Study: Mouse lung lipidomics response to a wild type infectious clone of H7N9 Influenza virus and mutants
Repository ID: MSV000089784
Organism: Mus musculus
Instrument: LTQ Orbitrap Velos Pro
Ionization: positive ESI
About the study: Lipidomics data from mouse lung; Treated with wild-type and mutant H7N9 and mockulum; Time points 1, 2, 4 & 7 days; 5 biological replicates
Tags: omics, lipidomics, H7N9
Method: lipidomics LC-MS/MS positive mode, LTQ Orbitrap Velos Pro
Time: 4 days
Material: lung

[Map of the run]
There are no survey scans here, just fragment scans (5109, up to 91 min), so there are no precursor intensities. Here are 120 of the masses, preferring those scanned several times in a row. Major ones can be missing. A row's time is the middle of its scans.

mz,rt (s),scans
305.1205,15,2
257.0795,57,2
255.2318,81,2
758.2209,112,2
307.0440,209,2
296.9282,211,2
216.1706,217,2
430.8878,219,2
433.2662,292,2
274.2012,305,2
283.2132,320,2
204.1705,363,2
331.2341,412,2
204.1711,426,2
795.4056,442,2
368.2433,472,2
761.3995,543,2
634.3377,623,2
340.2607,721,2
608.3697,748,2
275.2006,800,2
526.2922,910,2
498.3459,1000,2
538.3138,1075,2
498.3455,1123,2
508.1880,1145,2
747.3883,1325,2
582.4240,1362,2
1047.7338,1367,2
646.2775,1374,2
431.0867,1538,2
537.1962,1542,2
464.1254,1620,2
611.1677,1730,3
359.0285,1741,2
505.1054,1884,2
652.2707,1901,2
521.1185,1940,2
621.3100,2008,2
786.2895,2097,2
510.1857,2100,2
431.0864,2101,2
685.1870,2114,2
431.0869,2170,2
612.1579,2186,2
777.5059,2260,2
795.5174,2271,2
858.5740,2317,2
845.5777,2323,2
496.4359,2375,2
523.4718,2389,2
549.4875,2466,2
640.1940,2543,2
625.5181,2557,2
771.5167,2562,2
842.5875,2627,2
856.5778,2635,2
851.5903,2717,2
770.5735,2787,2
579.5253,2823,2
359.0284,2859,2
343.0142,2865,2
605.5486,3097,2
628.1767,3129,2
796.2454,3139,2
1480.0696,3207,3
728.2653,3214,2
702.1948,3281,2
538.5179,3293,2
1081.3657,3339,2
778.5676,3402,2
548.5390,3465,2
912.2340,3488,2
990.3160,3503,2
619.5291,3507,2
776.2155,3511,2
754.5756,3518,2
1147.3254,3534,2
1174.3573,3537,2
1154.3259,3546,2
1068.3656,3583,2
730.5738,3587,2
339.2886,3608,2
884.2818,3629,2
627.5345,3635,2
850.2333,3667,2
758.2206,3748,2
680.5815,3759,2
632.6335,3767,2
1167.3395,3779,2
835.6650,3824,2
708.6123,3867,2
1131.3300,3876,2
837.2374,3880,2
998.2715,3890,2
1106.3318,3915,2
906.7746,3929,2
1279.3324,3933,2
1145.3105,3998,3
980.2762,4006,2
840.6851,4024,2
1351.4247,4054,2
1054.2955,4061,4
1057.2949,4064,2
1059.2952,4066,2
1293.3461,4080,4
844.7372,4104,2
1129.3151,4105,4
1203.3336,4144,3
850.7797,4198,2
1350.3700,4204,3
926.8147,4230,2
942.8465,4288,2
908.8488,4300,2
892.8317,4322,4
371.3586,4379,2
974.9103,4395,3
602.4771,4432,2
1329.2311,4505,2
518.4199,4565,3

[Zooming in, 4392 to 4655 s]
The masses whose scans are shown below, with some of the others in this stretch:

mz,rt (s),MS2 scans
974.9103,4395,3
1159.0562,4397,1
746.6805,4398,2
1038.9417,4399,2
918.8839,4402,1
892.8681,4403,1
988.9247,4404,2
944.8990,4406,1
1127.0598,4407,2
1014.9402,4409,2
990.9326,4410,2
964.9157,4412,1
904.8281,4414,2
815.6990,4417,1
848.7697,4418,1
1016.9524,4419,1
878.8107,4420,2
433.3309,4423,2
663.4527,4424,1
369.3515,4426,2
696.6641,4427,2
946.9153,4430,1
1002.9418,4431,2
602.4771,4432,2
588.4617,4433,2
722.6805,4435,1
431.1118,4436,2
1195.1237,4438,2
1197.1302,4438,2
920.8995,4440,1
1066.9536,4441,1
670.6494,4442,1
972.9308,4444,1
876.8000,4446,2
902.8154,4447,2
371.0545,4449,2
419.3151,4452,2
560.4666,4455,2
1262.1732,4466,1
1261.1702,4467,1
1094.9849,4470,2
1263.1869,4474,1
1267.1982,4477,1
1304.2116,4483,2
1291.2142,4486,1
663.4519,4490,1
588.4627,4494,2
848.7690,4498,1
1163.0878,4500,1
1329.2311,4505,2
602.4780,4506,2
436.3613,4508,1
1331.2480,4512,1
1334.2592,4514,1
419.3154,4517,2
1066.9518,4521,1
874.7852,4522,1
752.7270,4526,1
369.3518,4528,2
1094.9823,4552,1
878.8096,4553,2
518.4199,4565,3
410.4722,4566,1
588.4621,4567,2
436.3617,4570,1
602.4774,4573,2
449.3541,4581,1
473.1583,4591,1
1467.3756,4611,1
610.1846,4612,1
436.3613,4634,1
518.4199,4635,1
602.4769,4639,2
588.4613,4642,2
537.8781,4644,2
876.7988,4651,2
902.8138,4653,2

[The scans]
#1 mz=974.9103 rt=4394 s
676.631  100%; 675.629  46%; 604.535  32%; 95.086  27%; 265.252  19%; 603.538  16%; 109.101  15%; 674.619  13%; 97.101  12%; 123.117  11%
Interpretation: [M+NH4]+ of TG 59:2, C62H116O6 (rule-based lipid annotation). Sum composition; the individual chains are not resolved.
Peaks:
- 95.086 C7H11+
- 97.101 C7H13+
- 109.101 C8H13+
- 123.117 C9H15+
- 265.252 C18H33O+
- 603.538 C39H71O4+
- 674.619 C44H82O4+•
- 675.629 C44H83O4+

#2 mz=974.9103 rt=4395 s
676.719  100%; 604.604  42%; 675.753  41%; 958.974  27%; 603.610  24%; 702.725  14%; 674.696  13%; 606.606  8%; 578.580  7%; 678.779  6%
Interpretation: Ion formula probably C62H120NO6+.

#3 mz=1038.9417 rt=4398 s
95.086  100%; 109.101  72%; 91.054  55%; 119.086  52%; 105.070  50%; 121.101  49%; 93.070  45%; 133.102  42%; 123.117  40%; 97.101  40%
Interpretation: Ion formula probably C67H124NO6+.
Peaks:
- 91.054 C7H7+
- 93.070 C7H9+
- 95.086 C7H11+
- 97.101 C7H13+
- 105.070 C8H9+
- 109.101 C8H13+
- 119.086 C9H11+
- 121.101 C9H13+
- 123.117 C9H15+
- 133.102 C10H13+

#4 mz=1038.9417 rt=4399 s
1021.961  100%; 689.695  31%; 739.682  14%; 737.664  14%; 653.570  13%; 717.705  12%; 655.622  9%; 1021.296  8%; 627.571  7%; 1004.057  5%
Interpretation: Ion formula probably C67H124NO6+. Much of the strong signal is not assigned to this ion.

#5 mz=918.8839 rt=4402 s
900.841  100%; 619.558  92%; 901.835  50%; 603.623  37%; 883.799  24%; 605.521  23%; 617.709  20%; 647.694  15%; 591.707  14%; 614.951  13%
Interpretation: Ion formula probably C59H116NO5+. This scan alone may not settle the call.

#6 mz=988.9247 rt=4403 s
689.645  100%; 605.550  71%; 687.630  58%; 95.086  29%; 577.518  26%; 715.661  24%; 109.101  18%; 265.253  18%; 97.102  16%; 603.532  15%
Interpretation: Level 3: TG 60:2 | C63H118O6 | [M+NH4]+.
Peaks:
- 95.086 C7H11+
- 97.102 C7H13+
- 109.101 C8H13+
- 265.253 C18H33O+
- 577.518 C37H69O4+
- 605.550 C39H73O4+
- 687.630 C45H83O4+
- 689.645 C45H85O4+
- 715.661 C47H87O4+

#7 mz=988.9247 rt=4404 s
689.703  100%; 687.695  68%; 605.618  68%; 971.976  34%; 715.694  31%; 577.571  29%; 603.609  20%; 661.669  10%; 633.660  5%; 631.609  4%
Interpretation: Ion formula probably C63H122NO6+.

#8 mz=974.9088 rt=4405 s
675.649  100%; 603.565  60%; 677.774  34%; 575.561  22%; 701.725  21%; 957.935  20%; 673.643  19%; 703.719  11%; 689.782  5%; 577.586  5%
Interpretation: Ion formula probably C62H120NO6+.

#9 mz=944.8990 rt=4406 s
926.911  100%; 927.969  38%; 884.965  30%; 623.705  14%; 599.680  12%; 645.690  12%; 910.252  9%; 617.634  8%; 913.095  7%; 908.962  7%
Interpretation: Ion formula probably C61H118NO5+. This scan alone may not settle the call.

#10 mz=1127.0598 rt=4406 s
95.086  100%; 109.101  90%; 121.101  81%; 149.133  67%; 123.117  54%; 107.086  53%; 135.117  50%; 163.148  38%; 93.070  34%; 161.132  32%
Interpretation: Ion formula probably C80H136NO+. Estimated probability 0.62.
Peaks:
- 93.070 C7H9+
- 95.086 C7H11+
- 107.086 C8H11+
- 109.101 C8H13+
- 121.101 C9H13+
- 123.117 C9H15+
- 135.117 C10H15+
- 149.133 C11H17+
- 161.132 C12H17+
- 163.148 C12H19+
Chance of each structure for C80H132O [M+NH4]+:
- Dolichol-16, CC(C)=CCCC(C)=CCCC(C)=CCCC(C)=CCCC(C)=CCCC(C)=CCCC(C)=CCCC(C)=CCCC(C)=CCCC(C)=CCCC(C)=CCCC(C)=CCCC(C)=CCCC(C)=CCCC(C)=CCCC(C)CCO, p=29%
- something else, p=71%

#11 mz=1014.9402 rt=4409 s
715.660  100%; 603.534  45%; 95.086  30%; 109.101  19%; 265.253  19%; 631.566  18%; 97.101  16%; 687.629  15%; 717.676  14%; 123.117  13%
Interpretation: Level 3: TG 62:3 | C65H120O6 | [M+NH4]+. Only the total of carbons and double bonds is known.
Peaks:
- 95.086 C7H11+
- 97.101 C7H13+
- 109.101 C8H13+
- 123.117 C9H15+
- 265.253 C18H33O+
- 603.534 C39H71O4+
- 631.566 C41H75O4+
- 687.629 C45H83O4+
- 715.660 C47H87O4+
- 717.676 C47H89O4+

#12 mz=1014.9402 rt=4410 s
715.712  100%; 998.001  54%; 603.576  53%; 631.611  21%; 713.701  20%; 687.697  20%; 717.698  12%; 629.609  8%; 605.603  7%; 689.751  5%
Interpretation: Composition C65H124NO6+; not identified further. This scan alone may not settle the call.

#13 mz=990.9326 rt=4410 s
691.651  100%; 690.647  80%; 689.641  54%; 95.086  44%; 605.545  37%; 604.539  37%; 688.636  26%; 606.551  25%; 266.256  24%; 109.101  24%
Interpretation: By mass alone: 109.101 C8H13+, 95.086 C7H11+.

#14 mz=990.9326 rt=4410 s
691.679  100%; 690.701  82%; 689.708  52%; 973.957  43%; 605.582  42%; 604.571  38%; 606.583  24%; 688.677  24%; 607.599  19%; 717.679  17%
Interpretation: Ion formula probably C63H122NO6+. The selected precursor is its M+2 isotope peak.

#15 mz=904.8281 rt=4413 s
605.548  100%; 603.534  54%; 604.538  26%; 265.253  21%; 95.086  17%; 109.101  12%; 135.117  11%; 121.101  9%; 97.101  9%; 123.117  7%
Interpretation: Level 3: TG 54:2 | C57H106O6 | [M+NH4]+. Only the total of carbons and double bonds is known.
Peaks:
- 95.086 C7H11+
- 97.101 C7H13+
- 109.101 C8H13+
- 121.101 C9H13+
- 123.117 C9H15+
- 135.117 C10H15+
- 265.253 C18H33O+
- 603.534 C39H71O4+

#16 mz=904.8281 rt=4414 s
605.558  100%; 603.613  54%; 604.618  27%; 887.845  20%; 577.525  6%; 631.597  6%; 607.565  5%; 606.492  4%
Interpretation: Composition C57H110NO6+; not identified further. This scan alone may not settle the call.

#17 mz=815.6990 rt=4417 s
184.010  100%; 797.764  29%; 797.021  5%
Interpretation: Ion formula probably C47H96N2O6P+.

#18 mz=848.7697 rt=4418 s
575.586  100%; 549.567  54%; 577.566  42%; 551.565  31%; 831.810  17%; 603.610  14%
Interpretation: Ion formula probably C53H102NO6+. This scan alone may not settle the call.

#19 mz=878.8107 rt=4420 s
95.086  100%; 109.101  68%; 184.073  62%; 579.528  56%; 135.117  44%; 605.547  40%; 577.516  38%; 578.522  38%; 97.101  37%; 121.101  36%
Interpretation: By mass alone: 135.117 C10H15+, 121.101 C9H13+, 109.101 C8H13+, 97.101 C7H13+, 95.086 C7H11+.

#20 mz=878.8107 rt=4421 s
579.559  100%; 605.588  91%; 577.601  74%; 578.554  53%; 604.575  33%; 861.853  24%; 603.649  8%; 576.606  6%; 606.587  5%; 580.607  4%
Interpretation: Ion formula probably C55H106NO6+. The selected precursor is its M+2 isotope peak. Estimated probability 0.61.

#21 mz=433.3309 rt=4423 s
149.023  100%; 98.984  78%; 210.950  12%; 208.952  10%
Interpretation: Ion formula probably C27H45O4+. Estimated probability 0.58.
Peaks:
- 149.023 C8H5O3+
Chance of each structure for C27H44O4 [M+H]+:
- 2-O-decyl 1-O-nonyl benzene-1,2-dicarboxylate, CCCCCCCCCCOC(=O)c1ccccc1C(=O)OCCCCCCCCC, p=16%
- something else, p=84%

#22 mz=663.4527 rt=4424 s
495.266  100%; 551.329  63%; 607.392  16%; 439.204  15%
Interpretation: Likely Tris(2,4-di-tert-butylphenyl)phosphate, CC(C)(C)c1ccc(OP(=O)(Oc2ccc(C(C)(C)C)cc2C(C)(C)C)Oc2ccc(C(C)(C)C)cc2C(C)(C)C)c(C(C)(C)C)c1 (C42H63O4P, [M+H]+). Estimated probability 0.80. Class: Organic phosphoric acids and derivatives.
Peaks:
- 439.204 C26H32O4P+
- 495.266 C30H40O4P+
- 551.329 C34H48O4P+
- 607.392 C38H56O4P+
Chance of each structure for C42H63O4P [M+H]+:
- Tris(2,4-di-tert-butylphenyl)phosphate, CC(C)(C)c1ccc(OP(=O)(Oc2ccc(C(C)(C)C)cc2C(C)(C)C)Oc2ccc(C(C)(C)C)cc2C(C)(C)C)c(C(C)(C)C)c1, p=80%
- tris(3,5-ditert-butylphenyl) phosphate, CC(C)(C)c1cc(OP(=O)(Oc2cc(C(C)(C)C)cc(C(C)(C)C)c2)Oc2cc(C(C)(C)C)cc(C(C)(C)C)c2)cc(C(C)(C)C)c1, p=4%
- something else, p=16%

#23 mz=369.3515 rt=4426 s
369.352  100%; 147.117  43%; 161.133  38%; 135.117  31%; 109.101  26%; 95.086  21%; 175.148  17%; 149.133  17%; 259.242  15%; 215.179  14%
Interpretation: Composition C27H45+; not identified further. Estimated probability 1.00. Class: Steroids and steroid derivatives.
Peaks:
- 95.086 C7H11+
- 109.101 C8H13+
- 135.117 C10H15+
- 147.117 C11H15+
- 149.133 C11H17+
- 161.133 C12H17+
- 175.148 C13H19+
- 215.179 C16H23+
- 259.242 C19H31+
- 369.352 C27H45+ precursor

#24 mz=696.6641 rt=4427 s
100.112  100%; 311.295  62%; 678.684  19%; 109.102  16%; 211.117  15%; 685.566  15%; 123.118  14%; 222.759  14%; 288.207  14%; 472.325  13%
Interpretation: Ion formula probably C47H86NO2+. Estimated probability 0.76.
Peaks:
- 109.102 C8H13+
- 123.118 C9H15+
- 311.295 C20H39O2+

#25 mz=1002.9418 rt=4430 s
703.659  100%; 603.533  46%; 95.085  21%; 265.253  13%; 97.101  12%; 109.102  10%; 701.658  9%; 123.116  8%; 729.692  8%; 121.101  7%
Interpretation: [M+NH4]+ of TG 61:2, C64H120O6 (rule-based lipid annotation). Sum composition; the individual chains are not resolved.
Peaks:
- 95.085 C7H11+
- 97.101 C7H13+
- 109.102 C8H13+
- 121.101 C9H13+
- 123.116 C9H15+
- 265.253 C18H33O+
- 603.533 C39H71O4+
- 703.659 C46H87O4+

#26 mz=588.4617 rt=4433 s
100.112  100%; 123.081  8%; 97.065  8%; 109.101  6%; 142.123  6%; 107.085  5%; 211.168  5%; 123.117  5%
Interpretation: Level 4: C36H62NO5+.
Peaks:
- 97.065 C6H9O+
- 107.085 C8H11+
- 109.101 C8H13+
- 123.081 C8H11O+
- 123.117 C9H15+

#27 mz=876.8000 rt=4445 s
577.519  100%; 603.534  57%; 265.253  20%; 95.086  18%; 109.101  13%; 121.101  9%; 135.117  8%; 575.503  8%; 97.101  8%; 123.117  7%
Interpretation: [M+NH4]+ of TG 52:2, C55H102O6 (rule-based lipid annotation).
Peaks:
- 95.086 C7H11+
- 97.101 C7H13+
- 109.101 C8H13+
- 121.101 C9H13+
- 123.117 C9H15+
- 135.117 C10H15+
- 265.253 C18H33O+
- 575.503 C37H67O4+
- 577.519 C37H69O4+
- 603.534 C39H71O4+

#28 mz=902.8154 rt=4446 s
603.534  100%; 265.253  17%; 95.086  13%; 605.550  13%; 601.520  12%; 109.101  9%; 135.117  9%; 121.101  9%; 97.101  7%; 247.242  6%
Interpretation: triacylglycerol; TG 54:3; C57H104O6; [M+NH4]+.
Peaks:
- 95.086 C7H11+
- 97.101 C7H13+
- 109.101 C8H13+
- 121.101 C9H13+
- 135.117 C10H15+
- 247.242 C18H31+
- 265.253 C18H33O+
- 601.520 C39H69O4+
- 603.534 C39H71O4+
- 605.550 C39H73O4+

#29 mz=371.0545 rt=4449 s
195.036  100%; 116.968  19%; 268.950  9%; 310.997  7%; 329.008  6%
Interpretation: Reads as metal adduct ion. Estimated probability 0.78.

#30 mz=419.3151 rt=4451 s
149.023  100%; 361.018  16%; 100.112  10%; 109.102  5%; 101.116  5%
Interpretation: Likely formula C26H42O4 ([M+H]+, ion C26H43O4+). Estimated probability 0.96. Class: Benzene and substituted derivatives.
Peaks:
- 109.102 C8H13+
- 149.023 C8H5O3+

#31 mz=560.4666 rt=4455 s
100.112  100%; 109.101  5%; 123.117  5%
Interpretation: Composition C35H62NO4+; not identified further. Estimated probability 0.92.
Peaks:
- 100.112 C6H14N+
- 109.101 C8H13+
- 123.117 C9H15+

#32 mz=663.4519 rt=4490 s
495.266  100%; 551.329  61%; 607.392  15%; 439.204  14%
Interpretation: Tris(2,4-di-tert-butylphenyl)phosphate, C42H63O4P, [M+H]+, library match (level 2). SMILES CC(C)(C)c1ccc(OP(=O)(Oc2ccc(C(C)(C)C)cc2C(C)(C)C)Oc2ccc(C(C)(C)C)cc2C(C)(C)C)c(C(C)(C)C)c1. Compound class: Organic acids and derivatives / Organic phosphoric acids and derivatives.
Peaks:
- 439.204 C26H32O4P+
- 495.266 C30H40O4P+
- 551.329 C34H48O4P+
- 607.392 C38H56O4P+

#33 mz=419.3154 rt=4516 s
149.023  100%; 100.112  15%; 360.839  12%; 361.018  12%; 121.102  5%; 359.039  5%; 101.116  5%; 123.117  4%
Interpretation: Likely formula C26H42O4 ([M+H]+, ion C26H43O4+). Estimated probability 0.96. Class: Benzene and substituted derivatives.
Peaks:
- 121.102 C9H13+
- 123.117 C9H15+
- 149.023 C8H5O3+

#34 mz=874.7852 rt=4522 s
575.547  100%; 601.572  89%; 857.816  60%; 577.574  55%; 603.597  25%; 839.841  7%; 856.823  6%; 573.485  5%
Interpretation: Composition C55H104NO6+; not identified further. This scan alone may not settle the call.

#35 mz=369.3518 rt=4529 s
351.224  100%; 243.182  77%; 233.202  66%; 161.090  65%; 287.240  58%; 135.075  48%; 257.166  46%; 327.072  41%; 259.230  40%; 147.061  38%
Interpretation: Composition C27H45+; not identified further. This scan alone may not settle the call. Much of the strong signal is not assigned to this ion.

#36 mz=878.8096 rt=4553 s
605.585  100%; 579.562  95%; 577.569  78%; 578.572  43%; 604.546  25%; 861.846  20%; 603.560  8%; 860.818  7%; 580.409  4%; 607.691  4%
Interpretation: Ion formula probably C55H106NO6+. The selected precursor is its M+2 isotope peak.

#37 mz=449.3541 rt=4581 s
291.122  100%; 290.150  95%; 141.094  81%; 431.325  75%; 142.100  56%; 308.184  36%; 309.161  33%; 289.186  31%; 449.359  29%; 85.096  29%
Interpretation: Not annotated.

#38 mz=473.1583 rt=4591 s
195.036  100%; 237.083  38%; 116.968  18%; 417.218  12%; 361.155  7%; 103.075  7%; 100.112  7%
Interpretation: By mass alone: 103.075 C5H11O2+, 100.112 C6H14N+.

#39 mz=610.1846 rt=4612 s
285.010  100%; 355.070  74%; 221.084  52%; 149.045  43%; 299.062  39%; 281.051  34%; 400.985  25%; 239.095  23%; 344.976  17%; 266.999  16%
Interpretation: By mass alone: 149.045 C5H9O5+.

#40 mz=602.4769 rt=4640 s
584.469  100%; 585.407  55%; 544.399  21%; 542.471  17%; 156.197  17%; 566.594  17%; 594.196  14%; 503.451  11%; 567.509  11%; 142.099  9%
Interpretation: Ion formula probably C37H64NO5+. Estimated probability 0.80.
Peaks:
- 503.451 C36H57N+•
- 542.471 C36H62O3+•
- 544.399 C33H54NO5+
- 584.469 C37H62NO4+

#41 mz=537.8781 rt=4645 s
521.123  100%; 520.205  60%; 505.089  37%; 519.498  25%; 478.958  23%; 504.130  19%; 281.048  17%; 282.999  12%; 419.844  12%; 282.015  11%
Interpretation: Reads as inorganic or metal-containing ion. This scan alone may not settle the call. Estimated probability 0.78.

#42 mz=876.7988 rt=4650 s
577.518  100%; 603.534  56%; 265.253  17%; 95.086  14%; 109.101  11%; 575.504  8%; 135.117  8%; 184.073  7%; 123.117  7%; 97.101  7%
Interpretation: [M+NH4]+ of TG 52:2, C55H102O6 (rule-based lipid annotation). Sum composition; the individual chains are not resolved.
Peaks:
- 95.086 C7H11+
- 97.101 C7H13+
- 109.101 C8H13+
- 123.117 C9H15+
- 135.117 C10H15+
- 265.253 C18H33O+
- 575.504 C37H67O4+
- 577.518 C37H69O4+
- 603.534 C39H71O4+

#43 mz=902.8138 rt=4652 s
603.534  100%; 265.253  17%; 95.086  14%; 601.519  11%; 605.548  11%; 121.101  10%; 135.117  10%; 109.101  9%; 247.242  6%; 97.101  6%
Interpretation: Lipid: TG 54:3 (C57H104O6, [M+NH4]+). Sum composition; the individual chains are not resolved.
Peaks:
- 95.086 C7H11+
- 97.101 C7H13+
- 109.101 C8H13+
- 121.101 C9H13+
- 135.117 C10H15+
- 247.242 C18H31+
- 265.253 C18H33O+
- 601.519 C39H69O4+
- 603.534 C39H71O4+
- 605.548 C39H73O4+

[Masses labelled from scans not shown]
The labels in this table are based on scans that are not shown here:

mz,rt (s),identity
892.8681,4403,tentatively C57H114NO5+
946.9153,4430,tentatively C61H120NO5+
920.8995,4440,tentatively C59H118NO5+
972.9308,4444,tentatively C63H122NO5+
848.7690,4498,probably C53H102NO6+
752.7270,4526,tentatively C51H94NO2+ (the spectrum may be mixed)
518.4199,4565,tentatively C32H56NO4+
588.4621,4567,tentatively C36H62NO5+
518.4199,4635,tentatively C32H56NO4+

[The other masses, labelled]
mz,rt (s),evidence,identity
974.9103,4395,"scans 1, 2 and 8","TG 59:2, C62H116O6 [M+NH4]+"
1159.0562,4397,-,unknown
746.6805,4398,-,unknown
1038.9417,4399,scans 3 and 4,tentatively C67H124NO6+
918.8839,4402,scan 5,tentatively C59H116NO5+
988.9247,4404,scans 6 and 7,"TG 60:2, C63H118O6 [M+NH4]+"
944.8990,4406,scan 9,tentatively C61H118NO5+
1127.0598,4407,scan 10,tentatively C80H136NO+
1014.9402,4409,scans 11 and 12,"TG 62:3, C65H120O6 [M+NH4]+"
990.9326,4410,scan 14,perhaps an isotope peak of C63H122NO6+
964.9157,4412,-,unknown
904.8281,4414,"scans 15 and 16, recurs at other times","TG 54:2, C57H106O6 [M+NH4]+ (perhaps background, or a peak's tail)"
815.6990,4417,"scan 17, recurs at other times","tentatively C47H96N2O6P+ (perhaps background, or a peak's tail)"
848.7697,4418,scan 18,tentatively C53H102NO6+
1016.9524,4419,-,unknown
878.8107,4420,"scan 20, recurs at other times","perhaps an isotope peak of C55H106NO6+ (perhaps background, or a peak's tail)"
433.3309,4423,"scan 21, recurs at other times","tentatively C27H45O4+ (perhaps background, or a peak's tail)"
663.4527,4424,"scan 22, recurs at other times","likely Tris(2,4-di-tert-butylphenyl)phosphate, C42H63O4P [M+H]+, usually a lab contaminant (perhaps background, or a peak's tail)"
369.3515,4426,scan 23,C27H45+
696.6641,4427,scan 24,tentatively C47H86NO2+
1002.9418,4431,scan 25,"TG 61:2, C64H120O6 [M+NH4]+"
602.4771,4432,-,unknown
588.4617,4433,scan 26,C36H62NO5+
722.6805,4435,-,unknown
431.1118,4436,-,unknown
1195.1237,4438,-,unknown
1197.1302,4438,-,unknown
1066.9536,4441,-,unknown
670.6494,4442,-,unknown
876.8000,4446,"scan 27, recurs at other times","TG 52:2, C55H102O6 [M+NH4]+ (perhaps background, or a peak's tail)"
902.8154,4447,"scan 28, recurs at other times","TG 54:3, C57H104O6 [M+NH4]+ (perhaps background, or a peak's tail)"
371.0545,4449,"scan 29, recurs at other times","probably a metal adduct ion (perhaps background, or a peak's tail)"
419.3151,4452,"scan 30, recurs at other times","probably C26H42O4 [M+H]+ (perhaps background, or a peak's tail)"
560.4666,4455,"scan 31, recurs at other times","C35H62NO4+ (perhaps background, or a peak's tail)"
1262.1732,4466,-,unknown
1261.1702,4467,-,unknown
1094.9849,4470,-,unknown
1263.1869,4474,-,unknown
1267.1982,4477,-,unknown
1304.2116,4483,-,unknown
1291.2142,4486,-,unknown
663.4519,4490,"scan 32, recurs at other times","putatively Tris(2,4-di-tert-butylphenyl)phosphate, C42H63O4P [M+H]+, usually a lab contaminant (perhaps background, or a peak's tail)"
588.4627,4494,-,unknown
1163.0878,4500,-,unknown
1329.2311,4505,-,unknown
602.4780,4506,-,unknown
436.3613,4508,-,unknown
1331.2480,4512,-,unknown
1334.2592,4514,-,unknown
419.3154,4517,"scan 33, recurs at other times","probably C26H42O4 [M+H]+ (perhaps background, or a peak's tail)"
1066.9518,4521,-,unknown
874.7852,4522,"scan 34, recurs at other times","probably C55H104NO6+ (perhaps background, or a peak's tail)"
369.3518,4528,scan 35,probably C27H45+ (the spectrum may be mixed)
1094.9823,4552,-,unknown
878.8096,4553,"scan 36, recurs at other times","perhaps an isotope peak of C55H106NO6+ (perhaps background, or a peak's tail)"
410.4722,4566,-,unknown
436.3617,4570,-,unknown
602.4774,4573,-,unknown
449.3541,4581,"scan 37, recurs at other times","unknown (perhaps background, or a peak's tail)"
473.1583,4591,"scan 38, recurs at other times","unknown (perhaps background, or a peak's tail)"
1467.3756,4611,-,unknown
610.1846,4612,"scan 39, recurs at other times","unknown (perhaps background, or a peak's tail)"
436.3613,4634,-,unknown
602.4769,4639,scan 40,tentatively C37H64NO5+
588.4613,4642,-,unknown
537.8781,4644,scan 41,probably an inorganic or metal-containing ion
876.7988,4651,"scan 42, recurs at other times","TG 52:2, C55H102O6 [M+NH4]+ (perhaps background, or a peak's tail)"
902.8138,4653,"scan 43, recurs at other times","TG 54:3, C57H104O6 [M+NH4]+ (perhaps background, or a peak's tail)"